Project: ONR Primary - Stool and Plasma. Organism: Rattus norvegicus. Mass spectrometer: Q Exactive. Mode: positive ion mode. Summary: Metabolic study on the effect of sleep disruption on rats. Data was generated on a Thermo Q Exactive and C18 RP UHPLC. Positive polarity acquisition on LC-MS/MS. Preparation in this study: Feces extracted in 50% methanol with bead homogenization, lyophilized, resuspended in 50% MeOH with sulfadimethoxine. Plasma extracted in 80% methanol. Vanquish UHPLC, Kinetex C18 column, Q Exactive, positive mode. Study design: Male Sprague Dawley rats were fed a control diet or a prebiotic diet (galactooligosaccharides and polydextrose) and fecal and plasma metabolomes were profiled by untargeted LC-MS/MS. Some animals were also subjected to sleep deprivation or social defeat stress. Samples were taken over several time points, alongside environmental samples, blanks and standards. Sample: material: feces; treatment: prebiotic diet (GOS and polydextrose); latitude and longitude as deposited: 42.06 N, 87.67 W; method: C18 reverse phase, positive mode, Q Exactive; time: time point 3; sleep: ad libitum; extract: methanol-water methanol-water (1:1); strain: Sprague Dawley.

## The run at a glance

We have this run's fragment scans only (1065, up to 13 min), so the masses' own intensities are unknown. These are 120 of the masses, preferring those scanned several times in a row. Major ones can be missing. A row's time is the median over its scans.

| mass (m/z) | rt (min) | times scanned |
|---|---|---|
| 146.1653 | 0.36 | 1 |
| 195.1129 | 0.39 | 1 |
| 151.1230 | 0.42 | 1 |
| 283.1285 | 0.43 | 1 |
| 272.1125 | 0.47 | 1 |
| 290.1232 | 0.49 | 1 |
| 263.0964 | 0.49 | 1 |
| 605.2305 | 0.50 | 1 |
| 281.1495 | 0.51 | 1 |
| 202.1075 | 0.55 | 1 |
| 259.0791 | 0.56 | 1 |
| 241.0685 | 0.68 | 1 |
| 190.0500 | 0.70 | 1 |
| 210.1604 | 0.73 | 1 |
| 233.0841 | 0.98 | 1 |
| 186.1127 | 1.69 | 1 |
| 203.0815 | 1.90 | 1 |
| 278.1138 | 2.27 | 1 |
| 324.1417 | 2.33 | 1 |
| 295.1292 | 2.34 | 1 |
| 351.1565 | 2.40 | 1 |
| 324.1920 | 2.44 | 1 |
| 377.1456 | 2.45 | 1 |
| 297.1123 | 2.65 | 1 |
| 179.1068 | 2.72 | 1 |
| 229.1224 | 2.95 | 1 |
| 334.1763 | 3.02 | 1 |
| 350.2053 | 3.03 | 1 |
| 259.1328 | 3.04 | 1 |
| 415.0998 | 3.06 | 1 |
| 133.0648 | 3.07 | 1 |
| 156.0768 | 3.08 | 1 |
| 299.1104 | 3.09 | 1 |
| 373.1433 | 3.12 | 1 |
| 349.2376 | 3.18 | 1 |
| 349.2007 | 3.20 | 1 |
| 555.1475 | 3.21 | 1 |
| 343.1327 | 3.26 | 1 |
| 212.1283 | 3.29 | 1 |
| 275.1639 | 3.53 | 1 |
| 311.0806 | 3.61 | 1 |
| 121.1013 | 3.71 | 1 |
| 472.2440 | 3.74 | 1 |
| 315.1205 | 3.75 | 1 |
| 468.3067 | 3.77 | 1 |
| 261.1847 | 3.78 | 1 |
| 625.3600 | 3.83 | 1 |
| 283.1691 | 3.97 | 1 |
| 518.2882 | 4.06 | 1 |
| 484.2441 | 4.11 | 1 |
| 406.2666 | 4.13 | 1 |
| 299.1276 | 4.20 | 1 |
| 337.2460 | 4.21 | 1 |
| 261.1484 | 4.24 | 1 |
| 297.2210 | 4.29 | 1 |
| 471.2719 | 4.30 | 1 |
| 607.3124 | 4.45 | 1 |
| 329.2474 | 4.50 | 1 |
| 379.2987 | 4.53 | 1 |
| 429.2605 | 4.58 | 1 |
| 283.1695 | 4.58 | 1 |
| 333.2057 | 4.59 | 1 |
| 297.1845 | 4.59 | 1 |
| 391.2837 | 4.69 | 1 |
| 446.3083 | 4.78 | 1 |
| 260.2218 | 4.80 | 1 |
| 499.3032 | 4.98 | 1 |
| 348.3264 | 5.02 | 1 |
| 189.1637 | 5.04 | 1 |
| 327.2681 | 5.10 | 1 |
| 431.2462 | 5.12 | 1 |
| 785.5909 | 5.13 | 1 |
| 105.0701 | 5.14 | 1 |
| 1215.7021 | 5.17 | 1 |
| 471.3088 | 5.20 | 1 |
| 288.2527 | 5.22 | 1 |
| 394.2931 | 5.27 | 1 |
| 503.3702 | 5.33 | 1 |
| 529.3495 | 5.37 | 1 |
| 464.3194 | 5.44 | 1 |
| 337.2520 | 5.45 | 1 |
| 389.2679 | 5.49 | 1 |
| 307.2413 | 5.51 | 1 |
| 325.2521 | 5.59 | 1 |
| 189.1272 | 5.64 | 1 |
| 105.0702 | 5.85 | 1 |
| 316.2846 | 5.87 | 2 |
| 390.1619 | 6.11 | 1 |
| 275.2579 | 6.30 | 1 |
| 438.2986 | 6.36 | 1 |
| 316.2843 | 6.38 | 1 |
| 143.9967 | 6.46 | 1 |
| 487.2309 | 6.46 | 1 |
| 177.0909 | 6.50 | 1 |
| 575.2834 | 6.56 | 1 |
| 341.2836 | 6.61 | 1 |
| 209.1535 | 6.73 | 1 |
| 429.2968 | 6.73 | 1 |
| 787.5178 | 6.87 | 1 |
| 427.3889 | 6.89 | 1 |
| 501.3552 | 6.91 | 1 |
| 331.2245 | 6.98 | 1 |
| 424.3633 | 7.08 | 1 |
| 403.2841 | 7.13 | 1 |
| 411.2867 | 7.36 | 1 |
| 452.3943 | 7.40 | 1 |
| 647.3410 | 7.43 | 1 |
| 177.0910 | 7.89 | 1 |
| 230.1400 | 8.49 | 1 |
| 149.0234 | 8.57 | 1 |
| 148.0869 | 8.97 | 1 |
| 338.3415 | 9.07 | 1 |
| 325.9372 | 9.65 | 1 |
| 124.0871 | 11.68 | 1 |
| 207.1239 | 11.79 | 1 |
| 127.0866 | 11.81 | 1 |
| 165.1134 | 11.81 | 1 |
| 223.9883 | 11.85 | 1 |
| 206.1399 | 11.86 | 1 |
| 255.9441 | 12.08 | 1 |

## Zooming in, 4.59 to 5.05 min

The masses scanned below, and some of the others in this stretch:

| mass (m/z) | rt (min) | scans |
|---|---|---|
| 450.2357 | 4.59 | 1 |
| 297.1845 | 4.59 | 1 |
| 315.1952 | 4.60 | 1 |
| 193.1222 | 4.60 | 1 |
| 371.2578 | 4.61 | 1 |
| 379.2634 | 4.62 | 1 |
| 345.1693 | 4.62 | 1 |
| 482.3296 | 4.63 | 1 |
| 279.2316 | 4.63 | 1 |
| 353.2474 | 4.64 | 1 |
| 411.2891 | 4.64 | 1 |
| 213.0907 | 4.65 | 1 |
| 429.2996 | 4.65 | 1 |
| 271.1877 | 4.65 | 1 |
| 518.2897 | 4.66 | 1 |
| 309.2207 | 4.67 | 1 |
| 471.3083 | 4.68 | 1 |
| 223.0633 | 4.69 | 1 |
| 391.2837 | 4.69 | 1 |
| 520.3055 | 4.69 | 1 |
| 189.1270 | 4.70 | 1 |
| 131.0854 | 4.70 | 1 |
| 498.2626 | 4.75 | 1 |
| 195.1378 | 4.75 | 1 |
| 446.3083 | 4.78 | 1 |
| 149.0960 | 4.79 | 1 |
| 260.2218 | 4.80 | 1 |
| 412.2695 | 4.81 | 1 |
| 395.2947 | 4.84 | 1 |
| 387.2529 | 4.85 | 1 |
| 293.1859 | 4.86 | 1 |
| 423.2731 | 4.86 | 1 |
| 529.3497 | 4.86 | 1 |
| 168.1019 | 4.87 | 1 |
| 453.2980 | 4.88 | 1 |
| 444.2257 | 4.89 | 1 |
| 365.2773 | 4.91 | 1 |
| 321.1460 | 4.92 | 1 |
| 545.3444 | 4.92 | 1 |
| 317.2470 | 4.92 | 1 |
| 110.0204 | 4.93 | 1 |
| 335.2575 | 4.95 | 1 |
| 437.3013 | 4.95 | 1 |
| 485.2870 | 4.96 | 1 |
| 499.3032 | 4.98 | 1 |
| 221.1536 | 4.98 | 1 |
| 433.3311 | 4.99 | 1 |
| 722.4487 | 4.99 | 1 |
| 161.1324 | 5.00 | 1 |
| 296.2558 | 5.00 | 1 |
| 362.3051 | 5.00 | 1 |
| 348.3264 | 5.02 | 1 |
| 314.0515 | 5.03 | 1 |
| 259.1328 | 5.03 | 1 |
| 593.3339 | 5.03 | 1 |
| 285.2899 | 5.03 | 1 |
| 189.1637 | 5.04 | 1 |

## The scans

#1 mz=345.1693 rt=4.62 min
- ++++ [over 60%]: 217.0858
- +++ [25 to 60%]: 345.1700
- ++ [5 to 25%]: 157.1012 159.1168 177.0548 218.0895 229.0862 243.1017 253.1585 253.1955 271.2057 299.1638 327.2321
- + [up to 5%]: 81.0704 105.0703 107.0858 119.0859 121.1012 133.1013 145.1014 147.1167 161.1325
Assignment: Composition C20H25O5+; not identified further.
Peaks:
157.1012 C12H13+
159.1168 C12H15+
177.0548 C10H9O3+
217.0858 C13H13O3+
229.0862 C14H13O3+
243.1017 C15H15O3+
253.1585 C18H21O+ (C2H4O4 lost)
299.1638 C19H23O3+ (CH2O2 lost)
345.1700 C20H25O5+ precursor

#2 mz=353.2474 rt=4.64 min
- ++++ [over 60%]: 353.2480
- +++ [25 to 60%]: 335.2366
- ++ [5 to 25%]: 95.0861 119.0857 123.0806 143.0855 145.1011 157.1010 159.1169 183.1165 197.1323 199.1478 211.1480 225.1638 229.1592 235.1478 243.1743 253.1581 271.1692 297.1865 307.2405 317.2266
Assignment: Composition C24H33O2+; not identified further.
Peaks:
95.0861 C7H11+
119.0857 C9H11+
123.0806 C8H11O+
143.0855 C11H11+
145.1011 C11H13+
157.1010 C12H13+
159.1169 C12H15+
183.1165 C14H15+
197.1323 C15H17+
199.1478 C15H19+
211.1480 C16H19+
225.1638 C17H21+
229.1592 C16H21O+
235.1478 C18H19+
243.1743 C17H23O+
253.1581 C18H21O+
271.1692 C18H23O2+ (C6H10 lost)
317.2266 C24H29+ (2 H2O lost)
335.2366 C24H31O+ (H2O lost)
353.2480 C24H33O2+ precursor

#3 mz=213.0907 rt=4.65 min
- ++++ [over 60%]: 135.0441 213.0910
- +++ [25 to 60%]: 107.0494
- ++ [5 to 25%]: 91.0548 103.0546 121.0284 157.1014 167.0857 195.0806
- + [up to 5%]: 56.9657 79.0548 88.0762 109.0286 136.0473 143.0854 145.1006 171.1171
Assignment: Tentatively Pinosylvin, Oc1cc(O)cc(C=Cc2ccccc2)c1 (C14H12O2, [M+H]+). Likely class: Stilbenes.
Chance of each structure for C14H12O2 [M+H]+:
Pinosylvin, Oc1cc(O)cc(C=Cc2ccccc2)c1 (61%)
2-phenyl-2,3-dihydro-1-benzofuran-4-ol, Oc1cccc2c1CC(c1ccccc1)O2 (4%)
not listed (35%)
Peaks:
91.0548 C7H7+
103.0546 C8H7+
107.0494 C7H7O+
121.0284 C7H5O2+ (C7H8 lost)
135.0441 C8H7O2+ (C6H6 lost)
157.1014 C12H13+ (C2O2 lost)
167.0857 C13H11+ (CH2O2 lost)
195.0806 C14H11O+ (H2O lost)
213.0910 C14H13O2+ precursor

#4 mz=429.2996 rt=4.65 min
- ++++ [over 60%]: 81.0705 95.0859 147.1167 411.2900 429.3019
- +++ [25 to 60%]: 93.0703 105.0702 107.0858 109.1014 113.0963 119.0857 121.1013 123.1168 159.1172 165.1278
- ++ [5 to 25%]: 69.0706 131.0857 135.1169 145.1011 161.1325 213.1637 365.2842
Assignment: Level 3: related to the [M+H-H2O]+ ion of Gitoxigenin, CC12CCC(O)CC1CCC1C2CCC2(C)C(C3=CC(=O)OC3)C(O)CC12O, with +C4H8 (+56.0626 Da). (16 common, 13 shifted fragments) That gives C27H41O4+. Treat the relationship as a lead only.
Peaks:
81.0705 C6H9+
93.0703 C7H9+
95.0859 C7H11+
105.0702 C8H9+
107.0858 C8H11+
109.1014 C8H13+
119.0857 C9H11+
121.1013 C9H13+
123.1168 C9H15+
131.0857 C10H11+
135.1169 C10H15+
145.1011 C11H13+
147.1167 C11H15+
159.1172 C12H15+
161.1325 C12H17+
213.1637 C16H21+
365.2842 C26H37O+ (CH2O2 + H2O lost)
411.2900 C27H39O3+ (H2O lost)
429.3019 C27H41O4+ precursor

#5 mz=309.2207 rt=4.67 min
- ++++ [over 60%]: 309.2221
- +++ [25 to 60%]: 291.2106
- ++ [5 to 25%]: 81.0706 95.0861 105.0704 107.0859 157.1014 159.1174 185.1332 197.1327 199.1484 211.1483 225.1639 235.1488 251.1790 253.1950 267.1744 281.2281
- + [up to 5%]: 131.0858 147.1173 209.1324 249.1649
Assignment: Composition C22H29O+; not identified further.
Peaks:
81.0706 C6H9+
95.0861 C7H11+
105.0704 C8H9+
107.0859 C8H11+
131.0858 C10H11+
147.1173 C11H15+
157.1014 C12H13+
159.1174 C12H15+
185.1332 C14H17+
197.1327 C15H17+
199.1484 C15H19+
209.1324 C16H17+
211.1483 C16H19+ (C6H10O lost)
225.1639 C17H21+ (C5H8O lost)
235.1488 C18H19+ (C4H10O lost)
249.1649 C19H21+ (C3H8O lost)
251.1790 C19H23+ (C3H6O lost)
253.1950 C19H25+ (C3H4O lost)
267.1744 C19H23O+ (C3H6 lost)
291.2106 C22H27+ (H2O lost)
309.2221 C22H29O+ precursor

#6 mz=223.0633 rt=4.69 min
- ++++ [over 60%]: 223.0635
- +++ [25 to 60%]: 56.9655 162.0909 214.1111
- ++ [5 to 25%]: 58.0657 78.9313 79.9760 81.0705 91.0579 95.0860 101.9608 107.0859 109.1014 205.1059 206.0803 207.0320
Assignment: Small ions: 107.0859 C8H11+, 95.0860 C7H11+, 81.0705 C6H9+, 58.0657 C3H8N+.

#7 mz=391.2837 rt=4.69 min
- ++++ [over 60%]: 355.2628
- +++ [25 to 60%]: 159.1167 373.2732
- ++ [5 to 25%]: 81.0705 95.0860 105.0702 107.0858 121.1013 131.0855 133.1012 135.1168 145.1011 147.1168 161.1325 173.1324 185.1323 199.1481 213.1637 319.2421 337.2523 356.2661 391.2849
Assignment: Ion C24H39O4+, likely [M+H]+ of C24H38O4; structure open. Likely class: Steroids and steroid derivatives.
Chance of each structure for C24H38O4 [M+H]+:
CC(CCC(=O)O)C1CCC2C3CC(=O)C4CC(O)CCC4(C)C3CCC12C (9%)
3beta,7beta-Dihydroxychol-5-en-24-oic Acid, CC(CCC(=O)O)C1CCC2C3C(O)C=C4CC(O)CCC4(C)C3CCC12C (5%)
not listed (86%)
Peaks:
81.0705 C6H9+
95.0860 C7H11+
105.0702 C8H9+
107.0858 C8H11+
121.1013 C9H13+
131.0855 C10H11+
133.1012 C10H13+
135.1168 C10H15+
145.1011 C11H13+
147.1168 C11H15+
159.1167 C12H15+
161.1325 C12H17+
173.1324 C13H17+
185.1323 C14H17+
199.1481 C15H19+
213.1637 C16H21+
319.2421 C24H31+
337.2523 C24H33O+ (3 H2O lost)
355.2628 C24H35O2+ (2 H2O lost)
373.2732 C24H37O3+ (H2O lost)
391.2849 C24H39O4+ precursor

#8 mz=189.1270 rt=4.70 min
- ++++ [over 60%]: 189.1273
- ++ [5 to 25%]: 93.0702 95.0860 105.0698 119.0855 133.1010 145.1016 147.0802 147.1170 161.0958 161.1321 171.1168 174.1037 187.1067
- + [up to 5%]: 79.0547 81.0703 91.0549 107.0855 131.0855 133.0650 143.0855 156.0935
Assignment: Composition C13H17O+; not identified further.
Peaks:
79.0547 C6H7+
81.0703 C6H9+
91.0549 C7H7+ (C6H10O lost)
93.0702 C7H9+ (C6H8O lost)
95.0860 C7H11+ (C6H6O lost)
105.0698 C8H9+ (C5H8O lost)
107.0855 C8H11+ (C5H6O lost)
119.0855 C9H11+ (C4H6O lost)
131.0855 C10H11+ (C3H6O lost)
133.0650 C9H9O+ (C4H8 lost)
133.1010 C10H13+ (C3H4O lost)
143.0855 C11H11+ (C2H6O lost)
145.1016 C11H13+ (C2H4O lost)
147.0802 C10H11O+ (C3H6 lost)
147.1170 C11H15+ (C2H2O lost)
156.0935 C12H12+•
161.0958 C11H13O+ (C2H4 lost)
161.1321 C12H17+ (CO lost)
171.1168 C13H15+ (H2O lost)
174.1037 C12H14O+•
189.1273 C13H17O+ precursor

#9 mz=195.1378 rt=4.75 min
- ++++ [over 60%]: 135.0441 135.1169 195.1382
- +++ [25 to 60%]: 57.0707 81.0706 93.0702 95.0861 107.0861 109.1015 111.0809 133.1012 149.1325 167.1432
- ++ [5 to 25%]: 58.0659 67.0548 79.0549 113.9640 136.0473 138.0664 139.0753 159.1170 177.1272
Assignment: Ion C12H19O2+, likely [M+H]+ of C12H18O2; structure open.
Peaks:
57.0707 C4H9+
67.0548 C5H7+
79.0549 C6H7+
81.0706 C6H9+
93.0702 C7H9+
95.0861 C7H11+
107.0861 C8H11+ (C4H8O2 lost)
109.1015 C8H13+ (C4H6O2 lost)
111.0809 C7H11O+ (C5H8O lost)
133.1012 C10H13+ (C2H6O2 lost)
135.1169 C10H15+ (C2H4O2 lost)
139.0753 C8H11O2+ (C4H8 lost)
149.1325 C11H17+ (CH2O2 lost)
159.1170 C12H15+ (2 H2O lost)
167.1432 C11H19O+ (CO lost)
177.1272 C12H17O+ (H2O lost)
195.1382 C12H19O2+ precursor

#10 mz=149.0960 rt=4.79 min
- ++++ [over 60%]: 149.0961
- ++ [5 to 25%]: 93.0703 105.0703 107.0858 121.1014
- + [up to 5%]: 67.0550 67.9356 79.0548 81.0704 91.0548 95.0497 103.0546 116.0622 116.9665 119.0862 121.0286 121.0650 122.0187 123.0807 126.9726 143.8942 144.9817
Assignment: Composition C10H13O+; not identified further.
Peaks:
67.0550 C5H7+ (C5H6O lost)
79.0548 C6H7+ (C4H6O lost)
81.0704 C6H9+ (C4H4O lost)
91.0548 C7H7+ (C3H6O lost)
93.0703 C7H9+ (C3H4O lost)
95.0497 C6H7O+ (C4H6 lost)
103.0546 C8H7+ (C2H6O lost)
105.0703 C8H9+ (C2H4O lost)
107.0858 C8H11+ (C2H2O lost)
119.0862 C9H11+ (CH2O lost)
121.0650 C8H9O+ (C2H4 lost)
121.1014 C9H13+ (CO lost)
123.0807 C8H11O+ (C2H2 lost)
149.0961 C10H13O+ precursor

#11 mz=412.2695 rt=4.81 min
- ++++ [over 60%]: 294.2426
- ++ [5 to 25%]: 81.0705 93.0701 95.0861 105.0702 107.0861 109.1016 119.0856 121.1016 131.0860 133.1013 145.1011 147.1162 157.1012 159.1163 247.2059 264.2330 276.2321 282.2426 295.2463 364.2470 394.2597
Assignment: Composition C22H38NO6+; not identified further.
Peaks:
81.0705 C6H9+
93.0701 C7H9+
95.0861 C7H11+
105.0702 C8H9+
107.0861 C8H11+
109.1016 C8H13+
119.0856 C9H11+
121.1016 C9H13+
131.0860 C10H11+
133.1013 C10H13+
145.1011 C11H13+
147.1162 C11H15+
157.1012 C12H13+
159.1163 C12H15+
247.2059 C17H27O+
264.2330 C17H30NO+
276.2321 C18H30NO+
282.2426 C17H32NO2+
294.2426 C18H32NO2+
394.2597 C22H36NO5+ (H2O lost)

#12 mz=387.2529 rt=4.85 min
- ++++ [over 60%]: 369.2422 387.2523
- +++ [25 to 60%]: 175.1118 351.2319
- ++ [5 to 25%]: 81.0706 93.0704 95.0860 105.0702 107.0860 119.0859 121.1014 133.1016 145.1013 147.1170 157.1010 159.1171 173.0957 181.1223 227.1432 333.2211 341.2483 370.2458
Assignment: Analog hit: Muricholic acid | CC(CCC(=O)O)C1CCC2C3C(O)C(O)C4CC(O)CCC4(C)C3CCC12C | [M+H-2H2O]+ | delta +13.9793 | +O -H2. (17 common, 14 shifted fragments) Ion formula C24H35O4+. Likely change: CH2 oxidized to a carbonyl. Treat the relationship as a lead only.
Peaks:
81.0706 C6H9+
93.0704 C7H9+
95.0860 C7H11+
105.0702 C8H9+
107.0860 C8H11+
119.0859 C9H11+
121.1014 C9H13+
133.1016 C10H13+
145.1013 C11H13+
147.1170 C11H15+
157.1010 C12H13+
159.1171 C12H15+
173.0957 C12H13O+
175.1118 C12H15O+
181.1223 C11H17O2+
227.1432 C16H19O+
333.2211 C24H29O+ (3 H2O lost)
351.2319 C24H31O2+ (2 H2O lost)
369.2422 C24H33O3+ (H2O lost)
387.2523 C24H35O4+ precursor

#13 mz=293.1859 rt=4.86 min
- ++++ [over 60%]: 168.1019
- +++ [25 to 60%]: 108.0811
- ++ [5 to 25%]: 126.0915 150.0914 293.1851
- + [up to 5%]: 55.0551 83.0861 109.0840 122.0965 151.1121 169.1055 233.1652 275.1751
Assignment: Composition C16H25N2O3+; not identified further.
Peaks:
83.0861 C6H11+
108.0811 C7H10N+
126.0915 C7H12NO+
150.0914 C9H12NO+
168.1019 C9H14NO2+
275.1751 C16H23N2O2+ (H2O lost)
293.1851 C16H25N2O3+ precursor

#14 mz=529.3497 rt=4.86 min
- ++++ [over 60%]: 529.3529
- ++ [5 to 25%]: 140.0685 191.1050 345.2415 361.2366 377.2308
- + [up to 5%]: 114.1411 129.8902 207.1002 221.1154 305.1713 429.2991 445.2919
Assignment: Ion formula probably C30H50NaO6+.
Peaks:
191.1050 C10H16NaO2+
207.1002 C10H16NaO3+
221.1154 C11H18NaO3+
345.2415 C20H34NaO3+
377.2308 C20H34NaO5+
445.2919 C25H42NaO5+ (C5H8O lost)
529.3529 C30H50NaO6+ precursor

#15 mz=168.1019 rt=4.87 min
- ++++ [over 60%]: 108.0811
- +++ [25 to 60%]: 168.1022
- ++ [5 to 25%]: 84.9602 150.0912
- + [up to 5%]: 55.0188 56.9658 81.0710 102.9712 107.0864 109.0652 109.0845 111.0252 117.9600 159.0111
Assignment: Ion C9H14NO2+, likely [M+H]+ of C9H13NO2; structure open.
Peaks:
108.0811 C7H10N+ (C2H4O2 lost)
150.0912 C9H12NO+ (H2O lost)
168.1022 C9H14NO2+ precursor

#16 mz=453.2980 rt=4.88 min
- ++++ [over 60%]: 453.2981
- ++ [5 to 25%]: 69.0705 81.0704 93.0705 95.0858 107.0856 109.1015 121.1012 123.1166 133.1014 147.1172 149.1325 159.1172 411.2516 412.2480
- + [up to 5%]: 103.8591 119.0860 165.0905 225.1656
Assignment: Ion formula probably C27H42NaO4+. This ion alone may not settle the call.
Peaks:
69.0705 C5H9+
81.0704 C6H9+
93.0705 C7H9+
95.0858 C7H11+
107.0856 C8H11+
109.1015 C8H13+
119.0860 C9H11+
121.1012 C9H13+
123.1166 C9H15+
133.1014 C10H13+
147.1172 C11H15+
149.1325 C11H17+
159.1172 C12H15+
165.0905 C10H13O2+
411.2516 C24H36NaO4+ (C3H6 lost)
453.2981 C27H42NaO4+ precursor

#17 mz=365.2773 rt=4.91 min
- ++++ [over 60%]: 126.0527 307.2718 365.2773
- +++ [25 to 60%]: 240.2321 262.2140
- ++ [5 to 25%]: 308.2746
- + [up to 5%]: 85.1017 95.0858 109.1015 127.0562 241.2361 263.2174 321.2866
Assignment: [M+Na]+ of C19H38N2O3: Lauramidopropyl betaine, CCCCCCCCCCCC(=O)NCCC[N+](C)(C)CC(=O)[O-], or an isomer much like it. Likely class: Carboxylic acids and derivatives.
Peaks:
126.0527 C4H9NNaO2+
240.2321 C15H30NO+
262.2140 C15H29NNaO+
307.2718 C17H36N2NaO+ (C2H2O2 lost)
365.2773 C19H38N2NaO3+ precursor

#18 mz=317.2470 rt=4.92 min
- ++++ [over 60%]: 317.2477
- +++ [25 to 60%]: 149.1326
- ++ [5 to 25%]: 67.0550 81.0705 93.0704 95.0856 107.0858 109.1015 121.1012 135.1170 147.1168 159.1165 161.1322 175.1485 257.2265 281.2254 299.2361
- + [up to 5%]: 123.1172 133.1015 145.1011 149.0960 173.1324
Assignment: Composition C21H33O2+; not identified further.
Peaks:
67.0550 C5H7+
81.0705 C6H9+
93.0704 C7H9+
95.0856 C7H11+
107.0858 C8H11+
109.1015 C8H13+
121.1012 C9H13+
123.1172 C9H15+
133.1015 C10H13+
135.1170 C10H15+
145.1011 C11H13+
147.1168 C11H15+
149.0960 C10H13O+
149.1326 C11H17+
159.1165 C12H15+
161.1322 C12H17+
173.1324 C13H17+
175.1485 C13H19+
257.2265 C19H29+ (C2H4O2 lost)
317.2477 C21H33O2+ precursor

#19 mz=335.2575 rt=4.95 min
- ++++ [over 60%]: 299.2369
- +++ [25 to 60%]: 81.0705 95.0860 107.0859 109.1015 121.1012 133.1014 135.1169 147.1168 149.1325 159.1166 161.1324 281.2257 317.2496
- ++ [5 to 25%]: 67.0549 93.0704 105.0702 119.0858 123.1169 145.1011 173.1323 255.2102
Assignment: [M+H]+ of C21H34O3. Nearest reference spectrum 11-Keto-pregnanediol, C12CCC3C4CCC(C(C)O)C4(C)CC(=O)C3C1(C)CCC(O)C2; the fit is partial, so an isomer is as likely.
Peaks:
95.0860 C7H11+
105.0702 C8H9+
107.0859 C8H11+
109.1015 C8H13+
119.0858 C9H11+
121.1012 C9H13+
123.1169 C9H15+
133.1014 C10H13+
135.1169 C10H15+
145.1011 C11H13+
147.1168 C11H15+
149.1325 C11H17+
159.1166 C12H15+
161.1324 C12H17+
173.1323 C13H17+
255.2102 C19H27+
281.2257 C21H29+ (3 H2O lost)
299.2369 C21H31O+ (2 H2O lost)

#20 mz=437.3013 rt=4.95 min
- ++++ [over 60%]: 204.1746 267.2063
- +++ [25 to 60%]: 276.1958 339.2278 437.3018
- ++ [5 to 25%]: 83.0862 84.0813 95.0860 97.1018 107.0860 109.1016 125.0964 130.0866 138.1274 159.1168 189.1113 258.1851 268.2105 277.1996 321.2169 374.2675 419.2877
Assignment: Ion formula probably C24H41N2O5+.
Peaks:
83.0862 C6H11+
84.0813 C5H10N+
95.0860 C7H11+
97.1018 C7H13+
107.0860 C8H11+
109.1016 C8H13+
125.0964 C8H13O+
130.0866 C6H12NO2+
138.1274 C9H16N+
159.1168 C12H15+
204.1746 C14H22N+
258.1851 C17H24NO+
267.2063 C15H27N2O2+
276.1958 C17H26NO2+
321.2169 C18H29N2O3+
339.2278 C18H31N2O4+ (C6H10O lost)
437.3018 C24H41N2O5+ precursor

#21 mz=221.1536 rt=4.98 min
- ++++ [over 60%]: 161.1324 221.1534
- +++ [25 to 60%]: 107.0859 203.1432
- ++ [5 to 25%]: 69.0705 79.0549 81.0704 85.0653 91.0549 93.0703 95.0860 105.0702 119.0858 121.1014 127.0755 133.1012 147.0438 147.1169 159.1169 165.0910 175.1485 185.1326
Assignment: Ion C14H21O2+, likely [M+H]+ of C14H20O2; structure open.
Peaks:
69.0705 C5H9+
79.0549 C6H7+
81.0704 C6H9+
85.0653 C5H9O+
91.0549 C7H7+
93.0703 C7H9+
95.0860 C7H11+
105.0702 C8H9+
107.0859 C8H11+
119.0858 C9H11+
121.1014 C9H13+
127.0755 C7H11O2+ (C7H10 lost)
133.1012 C10H13+ (C4H8O2 lost)
147.1169 C11H15+ (C3H6O2 lost)
159.1169 C12H15+ (C2H6O2 lost)
161.1324 C12H17+ (C2H4O2 lost)
165.0910 C10H13O2+ (C4H8 lost)
175.1485 C13H19+ (CH2O2 lost)
185.1326 C14H17+ (2 H2O lost)
203.1432 C14H19O+ (H2O lost)
221.1534 C14H21O2+ precursor

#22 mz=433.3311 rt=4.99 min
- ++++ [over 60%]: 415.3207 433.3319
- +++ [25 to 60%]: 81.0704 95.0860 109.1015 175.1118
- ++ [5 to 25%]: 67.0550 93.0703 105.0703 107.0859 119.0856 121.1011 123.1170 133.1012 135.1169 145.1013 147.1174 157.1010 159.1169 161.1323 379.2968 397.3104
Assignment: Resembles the [M+H-H2O]+ spectrum of cholestan-6-oxo-3,5-diol (LMST01010126) (CC(C)CCCC(C)C1CCC2C3CC(=O)C4(O)CC(O)CCC4(C)C3CCC12C, m/z 401.3414); the precursor differs by +O2. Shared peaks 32, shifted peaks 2. That gives C27H45O4+. Suggests two more oxygens. Treat the relationship as a lead only.
Peaks:
67.0550 C5H7+
81.0704 C6H9+
93.0703 C7H9+
95.0860 C7H11+
105.0703 C8H9+
107.0859 C8H11+
109.1015 C8H13+
119.0856 C9H11+
121.1011 C9H13+
123.1170 C9H15+
133.1012 C10H13+
135.1169 C10H15+
145.1013 C11H13+
147.1174 C11H15+
157.1010 C12H13+
159.1169 C12H15+
161.1323 C12H17+
175.1118 C12H15O+
397.3104 C27H41O2+ (2 H2O lost)
415.3207 C27H43O3+ (H2O lost)
433.3319 C27H45O4+ precursor

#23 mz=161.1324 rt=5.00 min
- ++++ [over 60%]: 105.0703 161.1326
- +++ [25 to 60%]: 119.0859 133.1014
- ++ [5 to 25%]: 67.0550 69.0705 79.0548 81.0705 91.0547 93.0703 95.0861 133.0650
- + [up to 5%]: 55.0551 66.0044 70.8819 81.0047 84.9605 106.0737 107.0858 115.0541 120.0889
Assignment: Composition C12H17+; not identified further.
Peaks:
67.0550 C5H7+ (C7H10 lost)
69.0705 C5H9+ (C7H8 lost)
79.0548 C6H7+ (C6H10 lost)
81.0705 C6H9+ (C6H8 lost)
91.0547 C7H7+ (C5H10 lost)
93.0703 C7H9+ (C5H8 lost)
95.0861 C7H11+ (C5H6 lost)
105.0703 C8H9+ (C4H8 lost)
107.0858 C8H11+ (C4H6 lost)
119.0859 C9H11+ (C3H6 lost)
133.1014 C10H13+ (C2H4 lost)
161.1326 C12H17+ precursor

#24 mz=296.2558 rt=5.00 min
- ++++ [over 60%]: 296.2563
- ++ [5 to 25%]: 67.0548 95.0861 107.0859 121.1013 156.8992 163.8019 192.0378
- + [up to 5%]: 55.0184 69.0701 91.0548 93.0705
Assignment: Composition C16H35NNaO2+; not identified further. This ion alone may not settle the call.
Peaks:
55.0184 C3H3O+
67.0548 C5H7+
69.0701 C5H9+
93.0705 C7H9+
95.0861 C7H11+
107.0859 C8H11+
121.1013 C9H13+
296.2563 C16H35NNaO2+ precursor

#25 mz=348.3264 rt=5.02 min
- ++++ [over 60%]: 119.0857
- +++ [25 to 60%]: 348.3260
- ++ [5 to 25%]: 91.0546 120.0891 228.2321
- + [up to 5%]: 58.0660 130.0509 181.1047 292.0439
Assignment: Ion C23H42NO+, likely [M]+ of C23H42NO; structure open. Likely class: Benzene and substituted derivatives.
Chance of each structure for C23H42NO [M]+:
CCc1ccc(C[N+](C)(C)CCCCCCCCCCCCO)cc1 (in silico) (16%)
not listed (84%)
Peaks:
58.0660 C3H8N+
91.0546 C7H7+
119.0857 C9H11+
228.2321 C14H30NO+
348.3260 C23H42NO+ precursor

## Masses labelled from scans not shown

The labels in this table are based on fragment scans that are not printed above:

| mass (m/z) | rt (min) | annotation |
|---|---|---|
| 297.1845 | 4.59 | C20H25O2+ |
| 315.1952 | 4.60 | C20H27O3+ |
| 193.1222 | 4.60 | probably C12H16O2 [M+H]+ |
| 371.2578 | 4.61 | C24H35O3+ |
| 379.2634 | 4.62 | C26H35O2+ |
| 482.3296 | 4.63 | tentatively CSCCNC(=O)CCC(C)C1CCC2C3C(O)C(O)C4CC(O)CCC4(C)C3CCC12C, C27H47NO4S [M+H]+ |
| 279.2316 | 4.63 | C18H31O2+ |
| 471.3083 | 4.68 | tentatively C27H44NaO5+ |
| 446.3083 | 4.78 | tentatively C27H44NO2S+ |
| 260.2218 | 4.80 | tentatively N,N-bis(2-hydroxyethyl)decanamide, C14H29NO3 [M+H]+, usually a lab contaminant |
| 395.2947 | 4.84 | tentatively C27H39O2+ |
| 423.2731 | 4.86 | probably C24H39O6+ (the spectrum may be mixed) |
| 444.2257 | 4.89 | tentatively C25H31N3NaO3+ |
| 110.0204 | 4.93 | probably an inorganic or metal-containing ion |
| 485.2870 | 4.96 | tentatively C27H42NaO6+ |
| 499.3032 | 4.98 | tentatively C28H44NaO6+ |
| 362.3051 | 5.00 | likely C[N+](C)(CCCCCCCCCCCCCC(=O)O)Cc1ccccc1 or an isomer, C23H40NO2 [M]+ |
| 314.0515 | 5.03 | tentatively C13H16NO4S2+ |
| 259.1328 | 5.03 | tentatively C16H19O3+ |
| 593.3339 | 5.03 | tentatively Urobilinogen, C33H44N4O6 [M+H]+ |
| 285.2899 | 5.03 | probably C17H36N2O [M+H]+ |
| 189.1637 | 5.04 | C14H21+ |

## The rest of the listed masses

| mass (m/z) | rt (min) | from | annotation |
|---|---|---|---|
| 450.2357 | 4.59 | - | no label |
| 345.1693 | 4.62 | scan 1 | C20H25O5+ |
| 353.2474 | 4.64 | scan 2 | C24H33O2+ |
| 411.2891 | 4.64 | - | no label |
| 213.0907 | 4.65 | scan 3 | tentatively Pinosylvin, C14H12O2 [M+H]+ |
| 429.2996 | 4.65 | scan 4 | C27H41O4+ |
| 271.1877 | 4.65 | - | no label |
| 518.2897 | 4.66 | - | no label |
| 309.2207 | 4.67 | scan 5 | C22H29O+ |
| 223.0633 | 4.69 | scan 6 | no label |
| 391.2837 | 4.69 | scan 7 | probably C24H38O4 [M+H]+ |
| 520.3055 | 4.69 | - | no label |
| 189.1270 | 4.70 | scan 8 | C13H17O+ |
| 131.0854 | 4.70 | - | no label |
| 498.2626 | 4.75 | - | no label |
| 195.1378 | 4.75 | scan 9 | probably C12H18O2 [M+H]+ |
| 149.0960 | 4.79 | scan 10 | C10H13O+ |
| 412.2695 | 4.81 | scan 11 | C22H38NO6+ |
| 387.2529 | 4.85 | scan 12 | C24H35O4+ |
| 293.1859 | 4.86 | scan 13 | C16H25N2O3+ |
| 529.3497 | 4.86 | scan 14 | tentatively C30H50NaO6+ |
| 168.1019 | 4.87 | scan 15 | probably C9H13NO2 [M+H]+ |
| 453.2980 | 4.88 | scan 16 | tentatively C27H42NaO4+ |
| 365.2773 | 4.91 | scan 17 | Lauramidopropyl betaine or an isomer, C19H38N2O3 [M+Na]+, usually a lab contaminant |
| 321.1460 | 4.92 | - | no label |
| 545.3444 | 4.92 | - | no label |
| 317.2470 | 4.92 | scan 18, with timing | probably [M+H-H2O]+ of the molecule that gives 335.2575 (tentatively 11-Keto-pregnanediol or an isomer) |
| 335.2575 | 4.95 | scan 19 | tentatively 11-Keto-pregnanediol or an isomer, C21H34O3 [M+H]+ |
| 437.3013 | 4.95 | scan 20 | tentatively C24H41N2O5+ |
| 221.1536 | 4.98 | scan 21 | probably C14H20O2 [M+H]+ |
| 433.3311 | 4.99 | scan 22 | C27H45O4+ |
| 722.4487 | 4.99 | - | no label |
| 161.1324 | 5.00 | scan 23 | C12H17+ |
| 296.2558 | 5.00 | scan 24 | probably C16H35NNaO2+ |
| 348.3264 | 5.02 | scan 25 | probably C23H42NO [M]+ |

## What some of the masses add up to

- At 4.95 min, 2 masses probably come from one molecule, tentatively 11-Keto-pregnanediol or an isomer (C21H34O3): 335.2575 [M+H]+ and 317.2470 [M+H-H2O]+.